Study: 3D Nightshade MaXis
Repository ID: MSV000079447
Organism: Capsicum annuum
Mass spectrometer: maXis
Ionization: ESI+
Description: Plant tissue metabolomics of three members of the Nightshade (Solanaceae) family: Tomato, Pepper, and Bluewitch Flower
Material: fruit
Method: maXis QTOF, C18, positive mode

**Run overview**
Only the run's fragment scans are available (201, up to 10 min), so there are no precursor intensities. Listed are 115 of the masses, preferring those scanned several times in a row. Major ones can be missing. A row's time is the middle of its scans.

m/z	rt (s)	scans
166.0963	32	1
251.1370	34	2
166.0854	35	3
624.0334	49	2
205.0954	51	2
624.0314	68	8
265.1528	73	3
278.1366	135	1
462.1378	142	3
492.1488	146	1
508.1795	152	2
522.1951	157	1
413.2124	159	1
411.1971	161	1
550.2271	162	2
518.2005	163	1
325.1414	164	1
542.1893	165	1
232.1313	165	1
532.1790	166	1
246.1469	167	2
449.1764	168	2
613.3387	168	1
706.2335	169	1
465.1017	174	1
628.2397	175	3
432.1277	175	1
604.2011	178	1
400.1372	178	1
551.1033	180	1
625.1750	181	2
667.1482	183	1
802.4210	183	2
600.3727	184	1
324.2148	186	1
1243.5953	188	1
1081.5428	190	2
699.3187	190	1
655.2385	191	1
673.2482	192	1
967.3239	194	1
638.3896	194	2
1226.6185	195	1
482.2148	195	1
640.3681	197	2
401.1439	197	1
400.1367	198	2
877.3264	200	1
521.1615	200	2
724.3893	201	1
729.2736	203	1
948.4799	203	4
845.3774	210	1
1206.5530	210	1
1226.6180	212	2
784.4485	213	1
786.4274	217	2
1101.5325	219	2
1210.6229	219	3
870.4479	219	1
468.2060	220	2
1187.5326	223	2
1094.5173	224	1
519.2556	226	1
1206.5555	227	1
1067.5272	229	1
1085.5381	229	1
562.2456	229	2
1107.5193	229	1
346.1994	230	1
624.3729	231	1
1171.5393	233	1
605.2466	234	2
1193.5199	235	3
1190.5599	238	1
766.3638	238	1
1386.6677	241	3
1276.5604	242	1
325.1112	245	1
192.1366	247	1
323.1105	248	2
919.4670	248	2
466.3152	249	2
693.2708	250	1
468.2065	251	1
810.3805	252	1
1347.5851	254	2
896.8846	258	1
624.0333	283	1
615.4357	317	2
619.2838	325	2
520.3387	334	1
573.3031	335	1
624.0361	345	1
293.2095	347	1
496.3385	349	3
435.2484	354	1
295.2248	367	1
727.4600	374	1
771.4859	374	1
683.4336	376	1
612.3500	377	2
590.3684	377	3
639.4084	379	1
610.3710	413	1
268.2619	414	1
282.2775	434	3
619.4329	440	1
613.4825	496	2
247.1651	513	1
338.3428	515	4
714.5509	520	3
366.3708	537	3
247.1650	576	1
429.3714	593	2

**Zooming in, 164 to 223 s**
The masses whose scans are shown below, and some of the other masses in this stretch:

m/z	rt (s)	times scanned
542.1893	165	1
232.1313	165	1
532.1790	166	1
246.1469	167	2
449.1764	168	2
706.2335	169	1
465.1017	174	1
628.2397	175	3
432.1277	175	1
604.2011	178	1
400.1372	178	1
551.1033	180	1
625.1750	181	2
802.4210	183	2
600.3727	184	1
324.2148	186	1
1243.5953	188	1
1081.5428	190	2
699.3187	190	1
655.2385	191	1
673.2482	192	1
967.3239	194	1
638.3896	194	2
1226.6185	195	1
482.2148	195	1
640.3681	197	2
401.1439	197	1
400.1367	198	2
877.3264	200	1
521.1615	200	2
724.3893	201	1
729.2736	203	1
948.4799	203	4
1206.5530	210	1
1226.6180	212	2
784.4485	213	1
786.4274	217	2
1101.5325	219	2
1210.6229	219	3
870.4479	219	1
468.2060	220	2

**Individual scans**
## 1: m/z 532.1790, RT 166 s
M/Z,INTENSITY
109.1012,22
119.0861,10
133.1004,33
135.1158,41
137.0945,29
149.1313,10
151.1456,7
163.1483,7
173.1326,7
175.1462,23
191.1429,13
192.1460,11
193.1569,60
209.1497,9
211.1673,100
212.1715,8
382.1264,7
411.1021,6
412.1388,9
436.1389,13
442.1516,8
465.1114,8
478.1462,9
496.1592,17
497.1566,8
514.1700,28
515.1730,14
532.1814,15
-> Likely formula C26H29NO11 ([M+H]+, ion C26H30NO11+). A better scan would help confirm this. (p = 0.88).
Annotated peaks: m/z 532.1814 C26H30NO11+ precursor; m/z 514.1700 C26H28NO10+ loss of H2O; m/z 496.1592 C26H26NO9+ loss of 2 H2O; m/z 478.1462 C26H24NO8+ loss of 3 H2O; m/z 436.1389 C24H22NO7+; m/z 412.1388 C22H22NO7+; m/z 411.1021 C22H19O8+; m/z 382.1264 C21H20NO6+; m/z 211.1673 C13H23O2+; m/z 193.1569 C13H21O+; m/z 191.1429 C13H19O+; m/z 175.1462 C13H19+; m/z 173.1326 C13H17+; m/z 163.1483 C12H19+; m/z 149.1313 C11H17+; m/z 137.0945 C9H13O+; m/z 135.1158 C10H15+; m/z 133.1004 C10H13+; m/z 119.0861 C9H11+; m/z 109.1012 C8H13+

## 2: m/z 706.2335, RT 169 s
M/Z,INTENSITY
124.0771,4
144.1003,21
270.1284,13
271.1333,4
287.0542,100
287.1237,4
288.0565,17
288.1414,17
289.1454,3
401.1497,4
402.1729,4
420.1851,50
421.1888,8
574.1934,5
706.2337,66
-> Likely formula C33H39NO16 ([M+H]+, ion C33H40NO16+). (p = 0.84). Likely class: Flavonoids.
Annotated peaks: m/z 706.2337 C33H40NO16+ precursor; m/z 574.1934 C28H32NO12+; m/z 420.1851 C18H30NO10+; m/z 402.1729 C18H28NO9+; m/z 288.1414 C13H22NO6+; m/z 287.0542 C15H11O6+; m/z 144.1003 C7H14NO2+

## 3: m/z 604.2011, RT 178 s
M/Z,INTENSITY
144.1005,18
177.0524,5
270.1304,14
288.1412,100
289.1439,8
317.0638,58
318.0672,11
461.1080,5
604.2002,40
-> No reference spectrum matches. Ranked ion formulas (unconfirmed): C29H34NO13+ 0.39.

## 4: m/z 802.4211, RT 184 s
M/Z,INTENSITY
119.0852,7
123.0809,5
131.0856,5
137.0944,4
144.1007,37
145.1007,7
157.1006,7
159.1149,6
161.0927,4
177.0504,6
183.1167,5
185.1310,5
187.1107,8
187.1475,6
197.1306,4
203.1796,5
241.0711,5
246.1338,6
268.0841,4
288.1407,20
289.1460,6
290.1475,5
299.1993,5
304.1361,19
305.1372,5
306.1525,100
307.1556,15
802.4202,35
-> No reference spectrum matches. Formula: undetermined. By mass alone: 157.1006 C12H13+, 145.1007 C11H13+, 131.0856 C10H11+, 119.0852 C9H11+.

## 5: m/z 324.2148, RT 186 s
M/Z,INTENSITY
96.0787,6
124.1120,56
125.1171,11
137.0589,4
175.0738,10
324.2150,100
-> Tentative composition C18H30NO4+. (p = 0.61).
Annotated peaks: m/z 324.2150 C18H30NO4+ precursor; m/z 175.0738 C11H11O2+; m/z 137.0589 C8H9O2+; m/z 124.1120 C8H14N+
Candidates for C18H29NO4 [M+H]+, with the chance of each: 13% CC=C(C)C(=O)OC(C)C(C)C(=O)OC1CC2CCC(C1)N2C (in silico); 87% not listed

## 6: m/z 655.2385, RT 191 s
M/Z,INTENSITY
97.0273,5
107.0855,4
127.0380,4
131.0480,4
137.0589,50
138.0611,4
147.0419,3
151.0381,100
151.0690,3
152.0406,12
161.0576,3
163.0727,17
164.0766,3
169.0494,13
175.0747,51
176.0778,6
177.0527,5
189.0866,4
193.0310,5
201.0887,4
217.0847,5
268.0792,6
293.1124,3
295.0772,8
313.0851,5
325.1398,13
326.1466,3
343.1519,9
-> Tentative composition C34H39O13+. (p = 0.86).
Annotated peaks: m/z 343.1519 C20H23O5+; m/z 325.1398 C20H21O4+; m/z 313.0851 C21H13O3+; m/z 295.0772 C14H15O7+; m/z 217.0847 C13H13O3+; m/z 177.0527 C10H9O3+; m/z 175.0747 C11H11O2+; m/z 169.0494 C8H9O4+; m/z 151.0381 C8H7O3+; m/z 137.0589 C8H9O2+; m/z 131.0480 C9H7O+; m/z 127.0380 C6H7O3+; m/z 97.0273 C5H5O2+

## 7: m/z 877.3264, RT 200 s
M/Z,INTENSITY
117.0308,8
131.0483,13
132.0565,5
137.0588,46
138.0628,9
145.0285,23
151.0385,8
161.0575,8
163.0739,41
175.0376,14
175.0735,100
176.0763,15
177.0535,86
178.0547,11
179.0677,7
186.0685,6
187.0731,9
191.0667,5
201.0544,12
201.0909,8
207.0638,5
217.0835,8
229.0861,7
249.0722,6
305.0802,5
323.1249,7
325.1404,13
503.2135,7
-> Tentative composition C46H53O17+. (p = 0.58).
Annotated peaks: m/z 503.2135 C23H35O12+; m/z 325.1404 C20H21O4+; m/z 323.1249 C20H19O4+; m/z 305.0802 C19H13O4+; m/z 229.0861 C14H13O3+; m/z 217.0835 C13H13O3+; m/z 207.0638 C11H11O4+; m/z 201.0909 C13H13O2+; m/z 201.0544 C12H9O3+; m/z 187.0731 C12H11O2+; m/z 177.0535 C10H9O3+; m/z 175.0735 C11H11O2+; m/z 175.0376 C10H7O3+; m/z 163.0739 C10H11O2+; m/z 151.0385 C8H7O3+; m/z 145.0285 C9H5O2+; m/z 137.0588 C8H9O2+; m/z 131.0483 C9H7O+

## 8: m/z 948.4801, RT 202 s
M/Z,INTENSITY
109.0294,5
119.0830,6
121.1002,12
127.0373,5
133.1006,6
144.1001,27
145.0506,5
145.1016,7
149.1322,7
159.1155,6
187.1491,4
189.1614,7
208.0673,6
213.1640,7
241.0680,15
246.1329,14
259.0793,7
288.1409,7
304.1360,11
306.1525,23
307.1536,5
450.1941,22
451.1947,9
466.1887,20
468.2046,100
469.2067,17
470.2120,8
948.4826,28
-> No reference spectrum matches. Formula: undetermined. By mass alone: 149.1322 C11H17+, 133.1006 C10H13+, 121.1002 C9H13+.

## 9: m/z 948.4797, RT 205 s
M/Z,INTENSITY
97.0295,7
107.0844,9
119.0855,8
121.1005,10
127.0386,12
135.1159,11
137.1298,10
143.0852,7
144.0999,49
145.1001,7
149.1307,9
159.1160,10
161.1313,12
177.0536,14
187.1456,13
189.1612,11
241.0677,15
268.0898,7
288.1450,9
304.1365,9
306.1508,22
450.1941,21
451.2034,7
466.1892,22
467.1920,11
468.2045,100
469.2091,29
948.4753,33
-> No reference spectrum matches. Formula: undetermined. By mass alone: 161.1313 C12H17+, 159.1160 C12H15+, 145.1001 C11H13+, 143.0852 C11H11+, 135.1159 C10H15+, 121.1005 C9H13+, 119.0855 C9H11+.

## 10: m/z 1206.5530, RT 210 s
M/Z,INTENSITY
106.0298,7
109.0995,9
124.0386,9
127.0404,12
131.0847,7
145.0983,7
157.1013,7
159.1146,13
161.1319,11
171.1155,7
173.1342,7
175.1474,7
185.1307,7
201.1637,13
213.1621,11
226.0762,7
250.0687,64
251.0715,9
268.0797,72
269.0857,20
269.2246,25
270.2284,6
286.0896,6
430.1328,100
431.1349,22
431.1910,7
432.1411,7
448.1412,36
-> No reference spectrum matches. Formula: undetermined. By mass alone: 161.1319 C12H17+, 157.1013 C12H13+, 131.0847 C10H11+.

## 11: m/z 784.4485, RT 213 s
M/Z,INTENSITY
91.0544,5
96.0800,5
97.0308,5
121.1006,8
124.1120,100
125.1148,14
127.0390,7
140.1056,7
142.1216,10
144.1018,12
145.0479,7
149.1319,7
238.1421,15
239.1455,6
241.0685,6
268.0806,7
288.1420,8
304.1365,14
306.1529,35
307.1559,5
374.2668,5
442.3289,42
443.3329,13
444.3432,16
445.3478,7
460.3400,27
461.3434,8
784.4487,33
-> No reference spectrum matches. Formula: undetermined. Neutral losses: C12H20O10 to 460.3400. By mass alone: 149.1319 C11H17+, 124.1120 C8H14N+, 121.1006 C9H13+, 96.0800 C6H10N+, 91.0544 C7H7+.

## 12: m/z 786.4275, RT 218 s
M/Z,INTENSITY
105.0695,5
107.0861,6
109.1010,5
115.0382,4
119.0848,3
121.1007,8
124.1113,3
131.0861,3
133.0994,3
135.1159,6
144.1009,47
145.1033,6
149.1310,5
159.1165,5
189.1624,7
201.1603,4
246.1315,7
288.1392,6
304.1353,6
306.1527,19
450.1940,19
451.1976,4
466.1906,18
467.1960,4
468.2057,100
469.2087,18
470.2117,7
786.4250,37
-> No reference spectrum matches. Formula: undetermined. By mass alone: 159.1165 C12H15+, 135.1159 C10H15+, 121.1007 C9H13+, 107.0861 C8H11+, 105.0695 C8H9+.

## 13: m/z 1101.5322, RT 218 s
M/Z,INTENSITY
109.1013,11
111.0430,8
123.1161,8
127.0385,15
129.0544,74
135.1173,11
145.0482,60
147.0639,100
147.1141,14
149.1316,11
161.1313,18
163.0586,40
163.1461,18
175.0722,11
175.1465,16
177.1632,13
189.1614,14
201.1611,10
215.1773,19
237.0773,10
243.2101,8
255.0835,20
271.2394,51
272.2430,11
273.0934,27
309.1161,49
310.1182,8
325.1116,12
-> Likely formula C50H84O26 ([M+H]+, ion C50H85O26+). (p = 0.97). Likely class: Prenol lipids.
Annotated peaks: m/z 325.1116 C12H21O10+; m/z 309.1161 C12H21O9+; m/z 273.0934 C12H17O7+; m/z 271.2394 C20H31+; m/z 255.0835 C12H15O6+; m/z 243.2101 C18H27+; m/z 215.1773 C16H23+; m/z 201.1611 C15H21+; m/z 189.1614 C14H21+; m/z 177.1632 C13H21+; m/z 175.1465 C13H19+; m/z 163.1461 C12H19+; m/z 163.0586 C6H11O5+; m/z 161.1313 C12H17+; m/z 149.1316 C11H17+; m/z 147.0639 C6H11O4+; m/z 145.0482 C6H9O4+; m/z 135.1173 C10H15+; m/z 129.0544 C6H9O3+; m/z 127.0385 C6H7O3+; m/z 123.1161 C9H15+; m/z 111.0430 C6H7O2+; m/z 109.1013 C8H13+
Candidates for C50H84O26 [M+H]+, with the chance of each: 20% C=CC(C)(CCC=C(C)CCC=C(C)CCC=C(C)COC1OC(COC2OC(C)C(O)C(O)C2O)C(O)C(O)C1OC1OC(CO)C(O)C(O)C1O)OC1OC(CO)C(O)C(O)C1OC1OC(CO)C(O)C(O)C1O; 17% Capsianoside III, C=CC(C)(CCC=C(C)CCC=C(C)CCC=C(C)COC1OC(CO)C(O)C(O)C1OC1OC(COC2OC(C)C(O)C(O)C2O)C(O)C(O)C1O)OC1OC(CO)C(O)C(O)C1OC1OC(CO)C(O)C(O)C1O; 5% C=CC(C)(CCC=C(C)CCC=C(C)CCC=C(C)COC1OC(COC2OC(C)C(O)C(O)C2O)C(O)C(O)C1OC1OC(CO)C(O)C(O)C1O)OC1OC(CO)C(OC2OC(CO)C(O)C(O)C2O)C(O)C1O; 4% C=CC(C)(CCC=C(C)CCC=C(C)C(O)CC=C(C)COC1OC(COC2OC(C)C(O)C(O)C2O)C(OC2OC(C)C(O)C(O)C2O)C(O)C1O)OC1OC(CO)C(O)C(O)C1OC1OC(CO)C(O)C(O)C1O; 54% not listed

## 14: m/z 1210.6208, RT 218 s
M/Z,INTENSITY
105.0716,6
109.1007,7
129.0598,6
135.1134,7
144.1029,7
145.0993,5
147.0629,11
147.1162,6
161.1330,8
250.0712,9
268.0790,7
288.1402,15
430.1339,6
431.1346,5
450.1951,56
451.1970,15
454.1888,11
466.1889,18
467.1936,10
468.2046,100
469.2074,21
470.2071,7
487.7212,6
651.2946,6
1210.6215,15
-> Tentative composition C57H96NO26+. (p = 0.54).
Annotated peaks: m/z 1210.6215 C57H96NO26+ precursor; m/z 468.2046 C19H34NO12+; m/z 467.1936 C16H35O15+; m/z 466.1889 C19H32NO12+; m/z 454.1888 C18H32NO12+; m/z 450.1951 C19H32NO11+; m/z 430.1339 C18H24NO11+; m/z 268.0790 C12H14NO6+; m/z 250.0712 C12H12NO5+; m/z 147.1162 C11H15+; m/z 145.0993 C11H13+; m/z 109.1007 C8H13+

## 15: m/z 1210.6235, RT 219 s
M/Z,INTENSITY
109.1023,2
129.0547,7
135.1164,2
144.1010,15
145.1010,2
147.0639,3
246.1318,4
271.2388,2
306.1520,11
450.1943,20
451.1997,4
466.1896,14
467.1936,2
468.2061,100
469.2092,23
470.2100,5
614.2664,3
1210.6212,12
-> Tentative composition C57H96NO26+. (p = 0.54).
Annotated peaks: m/z 1210.6212 C57H96NO26+ precursor; m/z 468.2061 C19H34NO12+; m/z 466.1896 C19H32NO12+; m/z 450.1943 C19H32NO11+; m/z 306.1520 C13H24NO7+; m/z 144.1010 C7H14NO2+; m/z 129.0547 C6H9O3+

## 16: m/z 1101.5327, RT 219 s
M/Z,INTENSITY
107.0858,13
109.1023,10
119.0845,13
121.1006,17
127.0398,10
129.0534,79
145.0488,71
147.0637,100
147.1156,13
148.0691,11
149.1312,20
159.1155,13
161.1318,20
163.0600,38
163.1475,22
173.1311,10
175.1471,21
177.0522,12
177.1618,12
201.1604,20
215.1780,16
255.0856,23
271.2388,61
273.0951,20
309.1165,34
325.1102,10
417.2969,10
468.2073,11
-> Likely formula C50H84O26 ([M+H]+, ion C50H85O26+). (p = 0.95). Likely class: Prenol lipids.
Annotated peaks: m/z 417.2969 C26H41O4+; m/z 325.1102 C12H21O10+; m/z 309.1165 C12H21O9+; m/z 273.0951 C12H17O7+; m/z 271.2388 C20H31+; m/z 255.0856 C12H15O6+; m/z 215.1780 C16H23+; m/z 177.1618 C13H21+; m/z 175.1471 C13H19+; m/z 173.1311 C13H17+; m/z 163.1475 C12H19+; m/z 163.0600 C6H11O5+; m/z 161.1318 C12H17+; m/z 159.1155 C12H15+; m/z 149.1312 C11H17+; m/z 147.1156 C11H15+; m/z 147.0637 C6H11O4+; m/z 145.0488 C6H9O4+; m/z 129.0534 C6H9O3+; m/z 121.1006 C9H13+; m/z 119.0845 C9H11+; m/z 107.0858 C8H11+
Candidates for C50H84O26 [M+H]+, with the chance of each: 20% C=CC(C)(CCC=C(C)CCC=C(C)CCC=C(C)COC1OC(COC2OC(C)C(O)C(O)C2O)C(O)C(O)C1OC1OC(CO)C(O)C(O)C1O)OC1OC(CO)C(O)C(O)C1OC1OC(CO)C(O)C(O)C1O; 17% Capsianoside III, C=CC(C)(CCC=C(C)CCC=C(C)CCC=C(C)COC1OC(CO)C(O)C(O)C1OC1OC(COC2OC(C)C(O)C(O)C2O)C(O)C(O)C1O)OC1OC(CO)C(O)C(O)C1OC1OC(CO)C(O)C(O)C1O; 5% C=CC(C)(CCC=C(C)CCC=C(C)CCC=C(C)COC1OC(COC2OC(C)C(O)C(O)C2O)C(O)C(O)C1OC1OC(CO)C(O)C(O)C1O)OC1OC(CO)C(OC2OC(CO)C(O)C(O)C2O)C(O)C1O; 4% C=CC(C)(CCC=C(C)CCC=C(C)C(O)CC=C(C)COC1OC(COC2OC(C)C(O)C(O)C2O)C(OC2OC(C)C(O)C(O)C2O)C(O)C1O)OC1OC(CO)C(O)C(O)C1OC1OC(CO)C(O)C(O)C1O; 54% not listed

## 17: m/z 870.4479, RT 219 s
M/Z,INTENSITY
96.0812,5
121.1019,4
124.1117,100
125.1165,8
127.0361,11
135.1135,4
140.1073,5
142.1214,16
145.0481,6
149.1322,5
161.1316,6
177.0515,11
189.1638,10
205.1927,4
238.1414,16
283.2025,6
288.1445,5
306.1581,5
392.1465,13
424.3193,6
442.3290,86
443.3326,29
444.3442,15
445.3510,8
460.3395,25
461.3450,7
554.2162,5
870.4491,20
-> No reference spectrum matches. Formula: undetermined. By mass alone: 161.1316 C12H17+, 140.1073 C8H14NO+, 124.1117 C8H14N+.

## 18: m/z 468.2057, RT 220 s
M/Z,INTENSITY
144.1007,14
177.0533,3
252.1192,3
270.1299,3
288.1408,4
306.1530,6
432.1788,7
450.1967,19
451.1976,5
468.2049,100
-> Tentative composition C19H34NO12+. (p = 0.62).
Annotated peaks: m/z 468.2049 C19H34NO12+ precursor; m/z 450.1967 C19H32NO11+ loss of H2O; m/z 306.1530 C13H24NO7+; m/z 288.1408 C13H22NO6+; m/z 177.0533 C10H9O3+; m/z 144.1007 C7H14NO2+

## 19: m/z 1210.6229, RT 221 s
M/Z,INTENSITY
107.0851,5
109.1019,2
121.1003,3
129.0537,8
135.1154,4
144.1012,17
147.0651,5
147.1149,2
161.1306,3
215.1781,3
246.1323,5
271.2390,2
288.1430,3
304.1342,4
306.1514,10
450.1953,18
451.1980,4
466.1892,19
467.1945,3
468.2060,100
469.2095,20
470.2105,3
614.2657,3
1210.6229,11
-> Tentative composition C57H96NO26+. (p = 0.54).
Annotated peaks: m/z 1210.6229 C57H96NO26+ precursor; m/z 468.2060 C19H34NO12+; m/z 466.1892 C19H32NO12+; m/z 450.1953 C19H32NO11+; m/z 306.1514 C13H24NO7+; m/z 246.1323 C11H20NO5+; m/z 147.0651 C6H11O4+; m/z 144.1012 C7H14NO2+; m/z 135.1154 C10H15+; m/z 129.0537 C6H9O3+; m/z 107.0851 C8H11+

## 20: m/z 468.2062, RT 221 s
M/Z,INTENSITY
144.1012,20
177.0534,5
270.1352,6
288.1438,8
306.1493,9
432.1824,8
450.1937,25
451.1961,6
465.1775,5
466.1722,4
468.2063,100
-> Tentative composition C19H34NO12+. (p = 0.62).
Annotated peaks: m/z 468.2063 C19H34NO12+ precursor; m/z 450.1937 C19H32NO11+ loss of H2O; m/z 432.1824 C19H30NO10+ loss of 2 H2O; m/z 288.1438 C13H22NO6+; m/z 177.0534 C10H9O3+; m/z 144.1012 C7H14NO2+

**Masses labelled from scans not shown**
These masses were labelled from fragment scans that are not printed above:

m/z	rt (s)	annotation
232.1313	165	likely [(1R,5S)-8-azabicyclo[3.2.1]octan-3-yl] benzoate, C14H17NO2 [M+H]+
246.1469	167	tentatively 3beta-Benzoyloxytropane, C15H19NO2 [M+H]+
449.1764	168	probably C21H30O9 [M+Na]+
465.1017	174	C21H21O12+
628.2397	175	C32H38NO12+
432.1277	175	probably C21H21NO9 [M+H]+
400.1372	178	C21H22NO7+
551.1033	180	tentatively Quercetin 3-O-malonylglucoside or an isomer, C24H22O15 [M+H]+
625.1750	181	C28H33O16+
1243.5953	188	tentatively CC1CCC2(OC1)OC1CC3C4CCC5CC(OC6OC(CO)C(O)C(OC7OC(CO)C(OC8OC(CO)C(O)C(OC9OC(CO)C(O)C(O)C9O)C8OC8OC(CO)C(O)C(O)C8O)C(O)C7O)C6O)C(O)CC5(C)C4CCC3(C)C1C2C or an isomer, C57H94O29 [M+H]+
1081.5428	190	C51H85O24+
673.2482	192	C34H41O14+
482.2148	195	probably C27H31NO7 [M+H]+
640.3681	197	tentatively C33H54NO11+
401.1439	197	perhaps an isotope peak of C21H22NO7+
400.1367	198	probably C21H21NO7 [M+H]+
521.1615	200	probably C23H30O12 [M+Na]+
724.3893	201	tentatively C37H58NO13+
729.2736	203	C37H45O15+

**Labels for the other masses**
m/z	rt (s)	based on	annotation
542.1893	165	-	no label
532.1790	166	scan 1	probably C26H29NO11 [M+H]+
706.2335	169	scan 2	probably C33H39NO16 [M+H]+
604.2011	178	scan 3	no label
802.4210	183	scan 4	no label
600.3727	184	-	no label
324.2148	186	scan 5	tentatively C18H30NO4+
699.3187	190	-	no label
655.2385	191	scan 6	tentatively C34H39O13+
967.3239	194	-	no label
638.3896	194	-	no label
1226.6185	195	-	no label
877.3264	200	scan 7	tentatively C46H53O17+
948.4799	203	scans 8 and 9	no label
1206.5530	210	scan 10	no label
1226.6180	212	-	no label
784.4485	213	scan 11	no label
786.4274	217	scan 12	no label
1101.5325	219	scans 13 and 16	probably C50H84O26 [M+H]+
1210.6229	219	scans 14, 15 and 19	tentatively C57H96NO26+
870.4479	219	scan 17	no label
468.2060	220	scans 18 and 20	tentatively C19H34NO12+